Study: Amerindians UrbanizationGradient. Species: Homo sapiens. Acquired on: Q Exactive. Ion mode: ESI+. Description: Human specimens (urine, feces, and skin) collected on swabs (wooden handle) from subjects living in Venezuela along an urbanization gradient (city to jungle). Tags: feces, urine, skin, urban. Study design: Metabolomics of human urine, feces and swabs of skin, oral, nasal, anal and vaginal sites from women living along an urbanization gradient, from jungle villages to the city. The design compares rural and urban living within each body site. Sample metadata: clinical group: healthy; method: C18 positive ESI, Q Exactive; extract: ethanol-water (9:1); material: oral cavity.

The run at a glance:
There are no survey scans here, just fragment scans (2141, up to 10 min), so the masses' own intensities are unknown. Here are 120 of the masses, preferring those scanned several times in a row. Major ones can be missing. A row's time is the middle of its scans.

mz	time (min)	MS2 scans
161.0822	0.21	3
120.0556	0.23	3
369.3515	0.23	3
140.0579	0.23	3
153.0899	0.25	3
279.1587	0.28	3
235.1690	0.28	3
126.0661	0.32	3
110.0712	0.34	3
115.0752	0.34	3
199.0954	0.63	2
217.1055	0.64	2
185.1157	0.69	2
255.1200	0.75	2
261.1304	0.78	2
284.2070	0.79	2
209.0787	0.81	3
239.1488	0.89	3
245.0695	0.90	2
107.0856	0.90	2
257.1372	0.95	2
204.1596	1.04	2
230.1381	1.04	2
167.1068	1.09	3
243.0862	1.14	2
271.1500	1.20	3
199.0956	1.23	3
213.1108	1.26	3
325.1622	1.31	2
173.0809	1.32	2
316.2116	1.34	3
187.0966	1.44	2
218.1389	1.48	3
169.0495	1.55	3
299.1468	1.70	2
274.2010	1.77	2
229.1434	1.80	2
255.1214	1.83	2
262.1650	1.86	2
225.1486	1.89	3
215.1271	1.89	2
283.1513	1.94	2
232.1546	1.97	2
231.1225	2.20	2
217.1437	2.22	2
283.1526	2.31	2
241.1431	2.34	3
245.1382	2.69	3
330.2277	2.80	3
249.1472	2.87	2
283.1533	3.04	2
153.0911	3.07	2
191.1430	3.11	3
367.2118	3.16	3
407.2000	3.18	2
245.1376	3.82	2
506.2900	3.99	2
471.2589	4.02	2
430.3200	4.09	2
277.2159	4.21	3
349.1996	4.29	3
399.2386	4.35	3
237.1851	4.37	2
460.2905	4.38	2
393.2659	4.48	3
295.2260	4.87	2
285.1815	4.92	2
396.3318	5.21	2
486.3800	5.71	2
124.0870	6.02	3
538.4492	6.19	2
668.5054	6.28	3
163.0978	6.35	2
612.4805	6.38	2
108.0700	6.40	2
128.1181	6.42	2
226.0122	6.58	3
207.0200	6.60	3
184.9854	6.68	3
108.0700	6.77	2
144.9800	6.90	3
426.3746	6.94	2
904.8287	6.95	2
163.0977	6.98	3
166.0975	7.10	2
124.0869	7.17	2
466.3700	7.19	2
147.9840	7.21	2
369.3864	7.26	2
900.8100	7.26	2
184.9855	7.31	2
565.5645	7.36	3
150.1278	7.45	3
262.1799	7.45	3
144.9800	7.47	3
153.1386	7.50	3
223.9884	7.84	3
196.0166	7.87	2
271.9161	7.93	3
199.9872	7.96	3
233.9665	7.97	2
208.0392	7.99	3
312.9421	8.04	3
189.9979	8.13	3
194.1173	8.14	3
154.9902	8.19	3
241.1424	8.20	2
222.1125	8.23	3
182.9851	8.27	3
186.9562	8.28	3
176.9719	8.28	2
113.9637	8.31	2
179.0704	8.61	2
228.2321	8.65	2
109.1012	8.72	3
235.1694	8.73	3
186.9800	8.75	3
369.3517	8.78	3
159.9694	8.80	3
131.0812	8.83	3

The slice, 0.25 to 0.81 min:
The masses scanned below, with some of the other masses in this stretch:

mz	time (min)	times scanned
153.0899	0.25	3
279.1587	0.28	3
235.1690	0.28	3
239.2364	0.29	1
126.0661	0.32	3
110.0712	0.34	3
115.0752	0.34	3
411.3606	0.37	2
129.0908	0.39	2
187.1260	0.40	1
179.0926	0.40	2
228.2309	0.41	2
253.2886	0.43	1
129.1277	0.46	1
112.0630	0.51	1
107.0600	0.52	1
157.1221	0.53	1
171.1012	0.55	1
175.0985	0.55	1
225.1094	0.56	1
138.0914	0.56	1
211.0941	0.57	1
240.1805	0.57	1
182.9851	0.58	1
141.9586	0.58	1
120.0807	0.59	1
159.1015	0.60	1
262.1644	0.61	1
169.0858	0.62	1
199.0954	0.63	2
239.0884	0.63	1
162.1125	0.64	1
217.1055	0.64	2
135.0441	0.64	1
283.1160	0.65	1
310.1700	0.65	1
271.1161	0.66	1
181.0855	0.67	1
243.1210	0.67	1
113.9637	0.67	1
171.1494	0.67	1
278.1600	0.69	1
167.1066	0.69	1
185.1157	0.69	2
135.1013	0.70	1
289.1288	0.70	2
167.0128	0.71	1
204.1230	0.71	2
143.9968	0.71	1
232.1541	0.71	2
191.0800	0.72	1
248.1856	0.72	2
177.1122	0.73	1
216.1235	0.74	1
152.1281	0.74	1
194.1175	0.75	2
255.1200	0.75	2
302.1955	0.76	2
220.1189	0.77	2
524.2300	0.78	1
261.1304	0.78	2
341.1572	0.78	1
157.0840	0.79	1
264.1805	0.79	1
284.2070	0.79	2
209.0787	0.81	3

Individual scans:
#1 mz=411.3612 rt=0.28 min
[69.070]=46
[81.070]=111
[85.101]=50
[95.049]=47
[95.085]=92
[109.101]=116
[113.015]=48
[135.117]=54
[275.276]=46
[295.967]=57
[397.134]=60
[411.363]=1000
Tentative composition C29H47O+.
Structure candidates for C29H46O [M+H]+, most likely first: Stigmasta-3,5-dien-7-one, CCC(CCC(C)C1CCC2C3C(=O)C=C4C=CCCC4(C)C3CCC12C)C(C)C 20%; CCC(C=CC(C)C1CCC2C3CC(=O)C45CC4CCC5(C)C3CCC12C)C(C)C 11%; C=C1C(=O)CC2CCC3(C)C4CCC5(C)C(C(C)CCCC(C)C)CCC5C4CC123 7%; stigmast-1,4-dien-3-one, CCC(CCC(C)C1CCC2C3CCC4=CC(=O)C=CC4(C)C3CCC12C)C(C)C 7%; C=C1CC2CCC3(C)C4CCC5(C)C(C(C)CCCC(C)C)CCC5C4CC23C1=O 6%; other 49%
Peaks: 411.363: precursor; 135.117: C10H15+; 109.101: C8H13+; 95.085: C7H11+; 95.049: C6H7O+; 85.101: C6H13+; 81.070: C6H9+; 69.070: C5H9+

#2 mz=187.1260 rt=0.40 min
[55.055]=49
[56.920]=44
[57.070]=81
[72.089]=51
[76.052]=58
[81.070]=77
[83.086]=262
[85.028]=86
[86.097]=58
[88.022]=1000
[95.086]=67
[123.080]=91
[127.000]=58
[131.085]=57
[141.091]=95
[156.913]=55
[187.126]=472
[M+H]+ of C9H18N2S; best candidate, uncertain: 3-cyclohexyl-1,1-dimethylthiourea, CN(C)C(=S)NC1CCCCC1.
Structure candidates for C9H18N2S [M+H]+, most likely first: 3-cyclohexyl-1,1-dimethylthiourea, CN(C)C(=S)NC1CCCCC1 62%; other 38%
Peaks: 187.126: precursor; 95.086: C7H11+; 88.022: C3H6NS+; 86.097: C5H12N+; 83.086: C6H11+; 81.070: C6H9+; 57.070: C4H9+; 55.055: C4H7+

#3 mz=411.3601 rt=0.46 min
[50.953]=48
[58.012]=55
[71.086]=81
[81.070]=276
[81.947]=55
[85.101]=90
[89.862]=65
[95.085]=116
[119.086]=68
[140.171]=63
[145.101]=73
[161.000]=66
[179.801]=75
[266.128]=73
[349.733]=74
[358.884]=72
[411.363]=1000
Tentative composition C29H47O+. A better scan would help confirm this.
Peaks: 411.363: precursor; 145.101: C11H13+; 119.086: C9H11+; 95.085: C7H11+; 85.101: C6H13+; 81.070: C6H9+; 71.086: C5H11+

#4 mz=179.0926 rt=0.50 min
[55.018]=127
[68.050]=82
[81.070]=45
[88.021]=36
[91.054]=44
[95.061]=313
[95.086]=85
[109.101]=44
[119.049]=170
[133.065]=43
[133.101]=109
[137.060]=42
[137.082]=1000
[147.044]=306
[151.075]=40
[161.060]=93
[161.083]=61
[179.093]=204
Likely formula C8H10N4O ([M+H]+, ion C8H11N4O+). A better scan would help confirm this.
Peaks: 179.093: precursor; 161.083: C8H9N4+; 137.082: C6H9N4+; 95.061: C5H7N2+; 81.070: C6H9+; 68.050: C4H6N+; 55.018: C3H3O+

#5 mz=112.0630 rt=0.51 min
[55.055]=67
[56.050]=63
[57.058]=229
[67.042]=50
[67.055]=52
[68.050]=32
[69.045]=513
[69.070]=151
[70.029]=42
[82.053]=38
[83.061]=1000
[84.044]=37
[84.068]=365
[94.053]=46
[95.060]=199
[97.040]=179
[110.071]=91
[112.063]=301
Losses from the precursor: CO to 84.068. Small ions: 97.040 C4H5N2O+, 95.060 C5H7N2+, 83.061 C4H7N2+, 69.045 C3H5N2+, 67.055 C5H7+, 56.050 C3H6N+, 55.055 C4H7+.

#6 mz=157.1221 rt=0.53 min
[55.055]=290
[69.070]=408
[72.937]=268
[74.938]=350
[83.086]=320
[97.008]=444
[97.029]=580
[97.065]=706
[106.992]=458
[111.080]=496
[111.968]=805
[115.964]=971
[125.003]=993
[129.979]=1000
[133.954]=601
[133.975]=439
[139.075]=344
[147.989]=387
Ion formula C9H17O2+; adduct and structure open. A better scan would help confirm this. Much of the strong signal is not assigned to this ion.

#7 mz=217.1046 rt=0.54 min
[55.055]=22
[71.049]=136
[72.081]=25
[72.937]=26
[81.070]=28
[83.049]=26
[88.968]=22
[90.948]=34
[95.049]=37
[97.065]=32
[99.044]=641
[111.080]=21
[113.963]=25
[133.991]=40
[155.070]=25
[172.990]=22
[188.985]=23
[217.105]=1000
Likely formula C8H18O5 ([M+Na]+, ion C8H18NaO5+).
Peaks: 217.105: precursor; 99.044: C5H7O2+; 97.065: C6H9O+; 95.049: C6H7O+; 83.049: C5H7O+; 81.070: C6H9+; 71.049: C4H7O+

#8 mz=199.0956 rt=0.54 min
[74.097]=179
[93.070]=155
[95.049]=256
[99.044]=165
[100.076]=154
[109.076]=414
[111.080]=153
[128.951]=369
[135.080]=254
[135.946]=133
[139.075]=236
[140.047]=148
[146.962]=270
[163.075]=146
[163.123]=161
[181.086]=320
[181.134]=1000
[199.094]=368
Ion formula C10H15O4+; adduct and structure open. A better scan would help confirm this. Much of the strong signal is not assigned to this ion.

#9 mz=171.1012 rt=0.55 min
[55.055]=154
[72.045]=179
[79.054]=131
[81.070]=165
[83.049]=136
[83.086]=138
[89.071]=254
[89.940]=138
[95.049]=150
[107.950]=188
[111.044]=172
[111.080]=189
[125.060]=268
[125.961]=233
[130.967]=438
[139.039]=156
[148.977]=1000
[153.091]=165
Likely formula C9H14O3 ([M+H]+, ion C9H15O3+). Much of the strong signal is not assigned to this ion.

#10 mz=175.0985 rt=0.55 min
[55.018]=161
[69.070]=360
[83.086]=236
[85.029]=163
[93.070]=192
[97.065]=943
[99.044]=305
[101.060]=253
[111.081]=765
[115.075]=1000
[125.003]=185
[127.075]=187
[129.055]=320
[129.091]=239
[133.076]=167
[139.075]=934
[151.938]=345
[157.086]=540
Small ions: 157.086 C8H13O3+, 133.076 C8H9N2+, 85.029 C4H5O2+, 83.086 C6H11+, 69.070 C5H9+, 55.018 C3H3O+.

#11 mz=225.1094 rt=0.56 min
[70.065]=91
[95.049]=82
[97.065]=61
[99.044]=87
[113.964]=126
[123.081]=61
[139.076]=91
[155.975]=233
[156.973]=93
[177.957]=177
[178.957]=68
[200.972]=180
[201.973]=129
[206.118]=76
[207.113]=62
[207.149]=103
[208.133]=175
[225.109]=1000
Unknown.

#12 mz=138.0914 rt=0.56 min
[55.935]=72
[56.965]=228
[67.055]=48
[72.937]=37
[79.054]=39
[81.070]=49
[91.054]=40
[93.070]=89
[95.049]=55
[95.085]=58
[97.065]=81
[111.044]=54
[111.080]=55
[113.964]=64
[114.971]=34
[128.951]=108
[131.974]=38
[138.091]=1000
Ion formula C8H12NO+; adduct and structure open.
Peaks: 138.091: precursor; 111.080: C7H11O+; 97.065: C6H9O+; 95.085: C7H11+; 95.049: C6H7O+; 93.070: C7H9+; 91.054: C7H7+; 81.070: C6H9+; 79.054: C6H7+; 67.055: C5H7+

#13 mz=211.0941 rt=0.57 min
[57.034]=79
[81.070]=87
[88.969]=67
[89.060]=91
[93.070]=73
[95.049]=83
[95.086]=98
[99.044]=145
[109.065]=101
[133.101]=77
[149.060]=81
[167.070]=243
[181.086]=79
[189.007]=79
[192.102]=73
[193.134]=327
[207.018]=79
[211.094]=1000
Tentative composition C9H16NaO4+. This spectrum alone may not be enough to confirm it.

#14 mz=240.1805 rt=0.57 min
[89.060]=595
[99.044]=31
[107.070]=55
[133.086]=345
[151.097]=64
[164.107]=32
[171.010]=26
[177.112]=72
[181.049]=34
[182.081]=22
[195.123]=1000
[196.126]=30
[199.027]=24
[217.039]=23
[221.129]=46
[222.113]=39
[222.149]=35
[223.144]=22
[M+NH4]+ of C10H22O5, probably 3,6,9,12-Tetraoxatetradecan-1-ol, CCOCCOCCOCCOCCO.
Structure candidates for C10H22O5 [M+NH4]+, most likely first: 3,6,9,12-Tetraoxatetradecan-1-ol, CCOCCOCCOCCOCCO 71%; other 29%
Peaks: 195.123: C8H19O5+; 177.112: C8H17O4+; 151.097: C6H15O4+; 107.070: C4H11O3+; 89.060: C4H9O2+

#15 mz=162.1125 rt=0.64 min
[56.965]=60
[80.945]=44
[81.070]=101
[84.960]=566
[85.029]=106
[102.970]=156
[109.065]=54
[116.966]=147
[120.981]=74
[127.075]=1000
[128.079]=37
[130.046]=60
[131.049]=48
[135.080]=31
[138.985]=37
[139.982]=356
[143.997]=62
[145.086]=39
Likely formula C7H12O3 ([M+NH4]+, ion C7H16NO3+).

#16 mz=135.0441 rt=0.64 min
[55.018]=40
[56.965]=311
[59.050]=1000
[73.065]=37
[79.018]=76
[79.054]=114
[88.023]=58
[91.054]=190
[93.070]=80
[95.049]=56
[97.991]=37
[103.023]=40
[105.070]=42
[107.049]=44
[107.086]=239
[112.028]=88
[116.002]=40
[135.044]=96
Ion formula C8H7O2+; adduct and structure open.

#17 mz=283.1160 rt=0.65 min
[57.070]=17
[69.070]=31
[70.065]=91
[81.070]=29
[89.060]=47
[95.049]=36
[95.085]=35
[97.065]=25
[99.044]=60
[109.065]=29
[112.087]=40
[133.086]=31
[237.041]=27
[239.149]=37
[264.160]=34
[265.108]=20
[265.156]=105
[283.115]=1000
Small ions: 95.085 C7H11+, 89.060 C4H9O2+, 81.070 C6H9+, 70.065 C4H8N+, 69.070 C5H9+, 57.070 C4H9+. Commonly read as 89.060 (polyethylene glycol unit), 70.065 (proline immonium), though other structures fit.

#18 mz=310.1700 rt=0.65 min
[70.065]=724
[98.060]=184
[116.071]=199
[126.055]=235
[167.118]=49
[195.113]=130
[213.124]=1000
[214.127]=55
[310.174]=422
Small ions: 116.071 C5H10NO2+, 70.065 C4H8N+. Commonly read as 70.065 (proline immonium), though other structures fit.

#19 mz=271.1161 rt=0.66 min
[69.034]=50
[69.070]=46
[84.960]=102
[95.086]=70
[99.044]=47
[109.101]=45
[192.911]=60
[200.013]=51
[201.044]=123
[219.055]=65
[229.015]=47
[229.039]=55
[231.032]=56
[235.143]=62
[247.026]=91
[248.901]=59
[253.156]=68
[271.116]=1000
Small ions: 109.101 C8H13+, 95.086 C7H11+, 69.070 C5H9+, 69.034 C4H5O+.

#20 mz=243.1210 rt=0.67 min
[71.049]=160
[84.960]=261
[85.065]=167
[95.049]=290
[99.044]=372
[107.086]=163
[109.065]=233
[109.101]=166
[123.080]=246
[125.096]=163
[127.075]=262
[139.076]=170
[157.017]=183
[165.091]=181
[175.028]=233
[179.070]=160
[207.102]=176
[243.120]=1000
Tentative composition C10H20NaO5+. This ion alone may not settle the call.
Peaks: 243.120: precursor; 165.091: C10H13O2+; 139.076: C8H11O2+; 127.075: C7H11O2+; 109.101: C8H13+; 109.065: C7H9O+; 107.086: C8H11+; 99.044: C5H7O2+; 95.049: C6H7O+; 85.065: C5H9O+; 71.049: C4H7O+

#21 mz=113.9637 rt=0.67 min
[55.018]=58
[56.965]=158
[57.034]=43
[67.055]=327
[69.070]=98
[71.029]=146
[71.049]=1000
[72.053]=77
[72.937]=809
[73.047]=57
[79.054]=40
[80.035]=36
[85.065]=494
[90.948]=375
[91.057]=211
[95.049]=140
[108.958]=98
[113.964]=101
No confident match or formula.

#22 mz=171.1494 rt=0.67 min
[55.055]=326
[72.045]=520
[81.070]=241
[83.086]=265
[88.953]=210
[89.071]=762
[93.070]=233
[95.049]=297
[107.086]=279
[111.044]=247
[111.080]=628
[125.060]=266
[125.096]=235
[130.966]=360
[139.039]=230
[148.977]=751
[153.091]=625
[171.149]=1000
Tentative composition C9H19N2O+.
Peaks: 171.149: precursor; 111.080: C7H11O+; 107.086: C8H11+; 93.070: C7H9+; 89.071: C3H9N2O+; 83.086: C6H11+; 81.070: C6H9+; 72.045: C3H6NO+; 55.055: C4H7+

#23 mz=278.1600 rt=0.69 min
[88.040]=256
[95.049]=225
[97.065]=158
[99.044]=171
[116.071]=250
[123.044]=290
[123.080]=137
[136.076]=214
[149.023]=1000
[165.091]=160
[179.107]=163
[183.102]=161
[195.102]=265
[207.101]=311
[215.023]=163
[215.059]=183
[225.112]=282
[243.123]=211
Tentative composition C12H24NO6+.
Peaks: 243.123: C12H19O5+; 225.112: C12H17O4+; 207.101: C12H15O3+; 195.102: C11H15O3+; 183.102: C10H15O3+; 179.107: C11H15O2+; 165.091: C10H13O2+; 149.023: C8H5O3+; 123.044: C7H7O2+; 99.044: C5H7O2+; 97.065: C6H9O+; 95.049: C6H7O+

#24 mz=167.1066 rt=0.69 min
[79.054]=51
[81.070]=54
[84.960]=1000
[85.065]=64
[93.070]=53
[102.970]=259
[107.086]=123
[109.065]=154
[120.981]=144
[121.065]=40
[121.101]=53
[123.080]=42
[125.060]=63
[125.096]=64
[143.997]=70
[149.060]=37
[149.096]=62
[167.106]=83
Likely formula C10H14O2 ([M+H]+, ion C10H15O2+). Much of the strong signal is not assigned to this ion.

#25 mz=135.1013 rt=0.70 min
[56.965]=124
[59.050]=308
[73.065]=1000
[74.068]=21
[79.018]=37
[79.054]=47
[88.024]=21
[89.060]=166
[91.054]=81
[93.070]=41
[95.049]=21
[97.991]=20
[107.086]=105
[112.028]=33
Likely formula C6H14O3 ([M+H]+, ion C6H15O3+). A better scan would help confirm this.
Structure candidates for C6H14O3 [M+H]+, most likely first: 2-(2-Ethoxyethoxy)ethanol, CCOCCOCCO 47%; 2-(1-ethoxyethoxy)ethanol, CCOC(C)OCCO 3%; other 50%
Peaks: 89.060: C4H9O2+; 73.065: C4H9O+; 59.050: C3H7O+

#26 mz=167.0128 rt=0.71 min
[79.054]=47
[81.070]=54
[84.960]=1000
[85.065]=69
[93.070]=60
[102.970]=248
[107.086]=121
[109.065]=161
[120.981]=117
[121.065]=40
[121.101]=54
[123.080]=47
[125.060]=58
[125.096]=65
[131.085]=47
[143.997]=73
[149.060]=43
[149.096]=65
Reads as calcium adduct ion (CaC5H7N2O2+).

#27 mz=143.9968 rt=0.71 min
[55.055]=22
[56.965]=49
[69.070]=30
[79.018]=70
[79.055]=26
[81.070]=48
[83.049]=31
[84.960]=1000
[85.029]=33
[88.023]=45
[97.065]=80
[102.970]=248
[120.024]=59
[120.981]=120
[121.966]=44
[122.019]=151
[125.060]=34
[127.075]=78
Reads as inorganic or metal-containing ion.

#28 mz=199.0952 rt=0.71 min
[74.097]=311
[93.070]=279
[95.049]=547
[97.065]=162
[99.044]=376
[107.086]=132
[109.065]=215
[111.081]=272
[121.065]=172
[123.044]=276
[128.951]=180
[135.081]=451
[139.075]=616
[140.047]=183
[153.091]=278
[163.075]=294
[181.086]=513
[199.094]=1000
Losses from the precursor: H2O to 181.086, 2 H2O to 163.075, C2H4O2 to 139.075. Small ions: 107.086 C8H11+, 93.070 C7H9+.

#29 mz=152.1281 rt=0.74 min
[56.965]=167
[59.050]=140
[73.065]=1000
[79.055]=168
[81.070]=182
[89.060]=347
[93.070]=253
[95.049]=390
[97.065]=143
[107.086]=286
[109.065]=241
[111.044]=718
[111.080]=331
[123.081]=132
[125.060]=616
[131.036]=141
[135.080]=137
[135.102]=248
Appears at about the same time as scan 25, and the two masses fit one molecule, C6H14O3, as [M+H]+ there and [M+NH4]+ here. [M+NH4]+ of C6H14O3; best candidate, uncertain: 2-(2-Ethoxyethoxy)ethanol, CCOCCOCCO. Much of the strong signal is not assigned to this ion.

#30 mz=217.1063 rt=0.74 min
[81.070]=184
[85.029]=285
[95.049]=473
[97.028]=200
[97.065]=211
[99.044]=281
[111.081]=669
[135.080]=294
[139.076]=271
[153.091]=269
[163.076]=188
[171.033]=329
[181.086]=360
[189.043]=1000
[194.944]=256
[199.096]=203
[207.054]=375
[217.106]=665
Losses from the precursor: H2O to 199.096, 2 H2O to 181.086, 3 H2O to 163.076, CH2O2 + H2O to 153.091. Small ions: 85.029 C4H5O2+, 81.070 C6H9+.

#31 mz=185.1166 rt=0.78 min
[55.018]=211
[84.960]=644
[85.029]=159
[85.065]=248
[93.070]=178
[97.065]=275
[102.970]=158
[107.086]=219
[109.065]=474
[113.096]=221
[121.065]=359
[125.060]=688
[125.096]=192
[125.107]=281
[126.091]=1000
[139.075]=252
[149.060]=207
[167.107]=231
Likely formula C10H16O3 ([M+H]+, ion C10H17O3+).
Peaks: 167.107: C10H15O2+; 139.075: C8H11O2+; 125.060: C7H9O2+; 121.065: C8H9O+; 113.096: C7H13O+; 109.065: C7H9O+; 107.086: C8H11+; 97.065: C6H9O+; 93.070: C7H9+; 85.065: C5H9O+; 85.029: C4H5O2+; 55.018: C3H3O+

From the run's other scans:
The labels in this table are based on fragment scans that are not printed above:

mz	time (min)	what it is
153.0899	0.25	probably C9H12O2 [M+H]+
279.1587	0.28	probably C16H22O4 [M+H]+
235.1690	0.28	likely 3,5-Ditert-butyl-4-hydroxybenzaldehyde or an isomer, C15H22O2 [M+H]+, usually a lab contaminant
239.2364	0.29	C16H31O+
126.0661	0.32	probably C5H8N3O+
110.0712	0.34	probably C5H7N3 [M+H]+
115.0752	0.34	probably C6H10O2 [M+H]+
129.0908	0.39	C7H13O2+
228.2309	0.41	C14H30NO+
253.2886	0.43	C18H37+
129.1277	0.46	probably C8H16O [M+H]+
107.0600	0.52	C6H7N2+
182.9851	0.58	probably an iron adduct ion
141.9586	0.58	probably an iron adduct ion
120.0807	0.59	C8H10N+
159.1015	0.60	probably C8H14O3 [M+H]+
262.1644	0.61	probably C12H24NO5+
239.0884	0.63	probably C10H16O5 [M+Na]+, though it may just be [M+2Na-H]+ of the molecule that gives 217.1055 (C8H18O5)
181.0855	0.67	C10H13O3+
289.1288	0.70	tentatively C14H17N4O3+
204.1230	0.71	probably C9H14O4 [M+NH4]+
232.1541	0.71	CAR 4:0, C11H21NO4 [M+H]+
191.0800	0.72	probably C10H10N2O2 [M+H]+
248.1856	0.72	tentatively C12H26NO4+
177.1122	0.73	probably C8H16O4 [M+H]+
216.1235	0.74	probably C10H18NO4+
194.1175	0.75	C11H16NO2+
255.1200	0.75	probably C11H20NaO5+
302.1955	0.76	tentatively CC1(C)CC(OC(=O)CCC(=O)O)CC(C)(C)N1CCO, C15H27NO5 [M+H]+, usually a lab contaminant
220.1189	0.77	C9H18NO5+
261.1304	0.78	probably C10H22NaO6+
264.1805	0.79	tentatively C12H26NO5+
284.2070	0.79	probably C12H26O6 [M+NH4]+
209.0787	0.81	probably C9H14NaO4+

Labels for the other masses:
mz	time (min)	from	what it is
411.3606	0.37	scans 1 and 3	tentatively C29H47O+
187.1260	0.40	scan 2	tentatively 3-cyclohexyl-1,1-dimethylthiourea, C9H18N2S [M+H]+
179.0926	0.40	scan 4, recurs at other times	probably C8H10N4O [M+H]+ (perhaps background, or a peak's tail)
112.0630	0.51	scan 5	unlabelled
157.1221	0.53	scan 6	probably C9H17O2+ (the spectrum may be mixed)
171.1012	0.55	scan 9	probably C9H14O3 [M+H]+ (the spectrum may be mixed)
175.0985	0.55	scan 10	unlabelled
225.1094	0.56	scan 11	unlabelled
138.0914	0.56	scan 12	C8H12NO+
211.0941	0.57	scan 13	tentatively C9H16NaO4+
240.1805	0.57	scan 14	likely 3,6,9,12-Tetraoxatetradecan-1-ol, C10H22O5 [M+NH4]+, usually a lab contaminant
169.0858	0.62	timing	probably [M+H-H2O]+ of the molecule that gives 204.1230 (C9H14O4)
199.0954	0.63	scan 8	probably C10H15O4+ (the spectrum may be mixed)
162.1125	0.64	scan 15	probably C7H12O3 [M+NH4]+
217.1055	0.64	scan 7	probably C8H18O5 [M+Na]+
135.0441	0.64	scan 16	probably C8H7O2+
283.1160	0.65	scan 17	unlabelled
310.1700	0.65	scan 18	unlabelled
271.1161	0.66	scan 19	unlabelled
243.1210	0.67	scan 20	tentatively C10H20NaO5+
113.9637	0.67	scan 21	unlabelled
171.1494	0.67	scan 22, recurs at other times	tentatively C9H19N2O+ (perhaps background, or a peak's tail)
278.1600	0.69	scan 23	tentatively C12H24NO6+
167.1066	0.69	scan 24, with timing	probably [M+H-H2O]+ of the molecule that gives 185.1157 (C10H16O3)
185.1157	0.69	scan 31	probably C10H16O3 [M+H]+
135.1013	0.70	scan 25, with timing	probably [M+H]+ of the molecule that gives 152.1281 (tentatively 2-(2-Ethoxyethoxy)ethanol), usually a lab contaminant
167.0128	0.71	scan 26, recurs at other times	probably a calcium adduct ion (perhaps background, or a peak's tail)
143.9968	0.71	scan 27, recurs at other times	probably an inorganic or metal-containing ion (perhaps background, or a peak's tail)
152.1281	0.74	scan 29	tentatively 2-(2-Ethoxyethoxy)ethanol, C6H14O3 [M+NH4]+ (the spectrum may be mixed), usually a lab contaminant
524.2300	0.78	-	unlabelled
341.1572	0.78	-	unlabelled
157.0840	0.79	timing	probably [M+Na]+ of the molecule that gives 152.1281 (tentatively 2-(2-Ethoxyethoxy)ethanol), usually a lab contaminant

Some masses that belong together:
- At 0.69 min, 2 masses probably come from one molecule, C10H16O3: 185.1157 [M+H]+ and 167.1066 [M+H-H2O]+.
- At 0.71 min, 2 masses probably come from one molecule, C9H14O4: 204.1230 [M+NH4]+ and 169.0858 [M+H-H2O]+.
- At 0.74 min, 3 masses probably come from one molecule, tentatively 2-(2-Ethoxyethoxy)ethanol (C6H14O3), usually a lab contaminant: 152.1281 [M+NH4]+, 135.1013 [M+H]+ and 157.0840 [M+Na]+.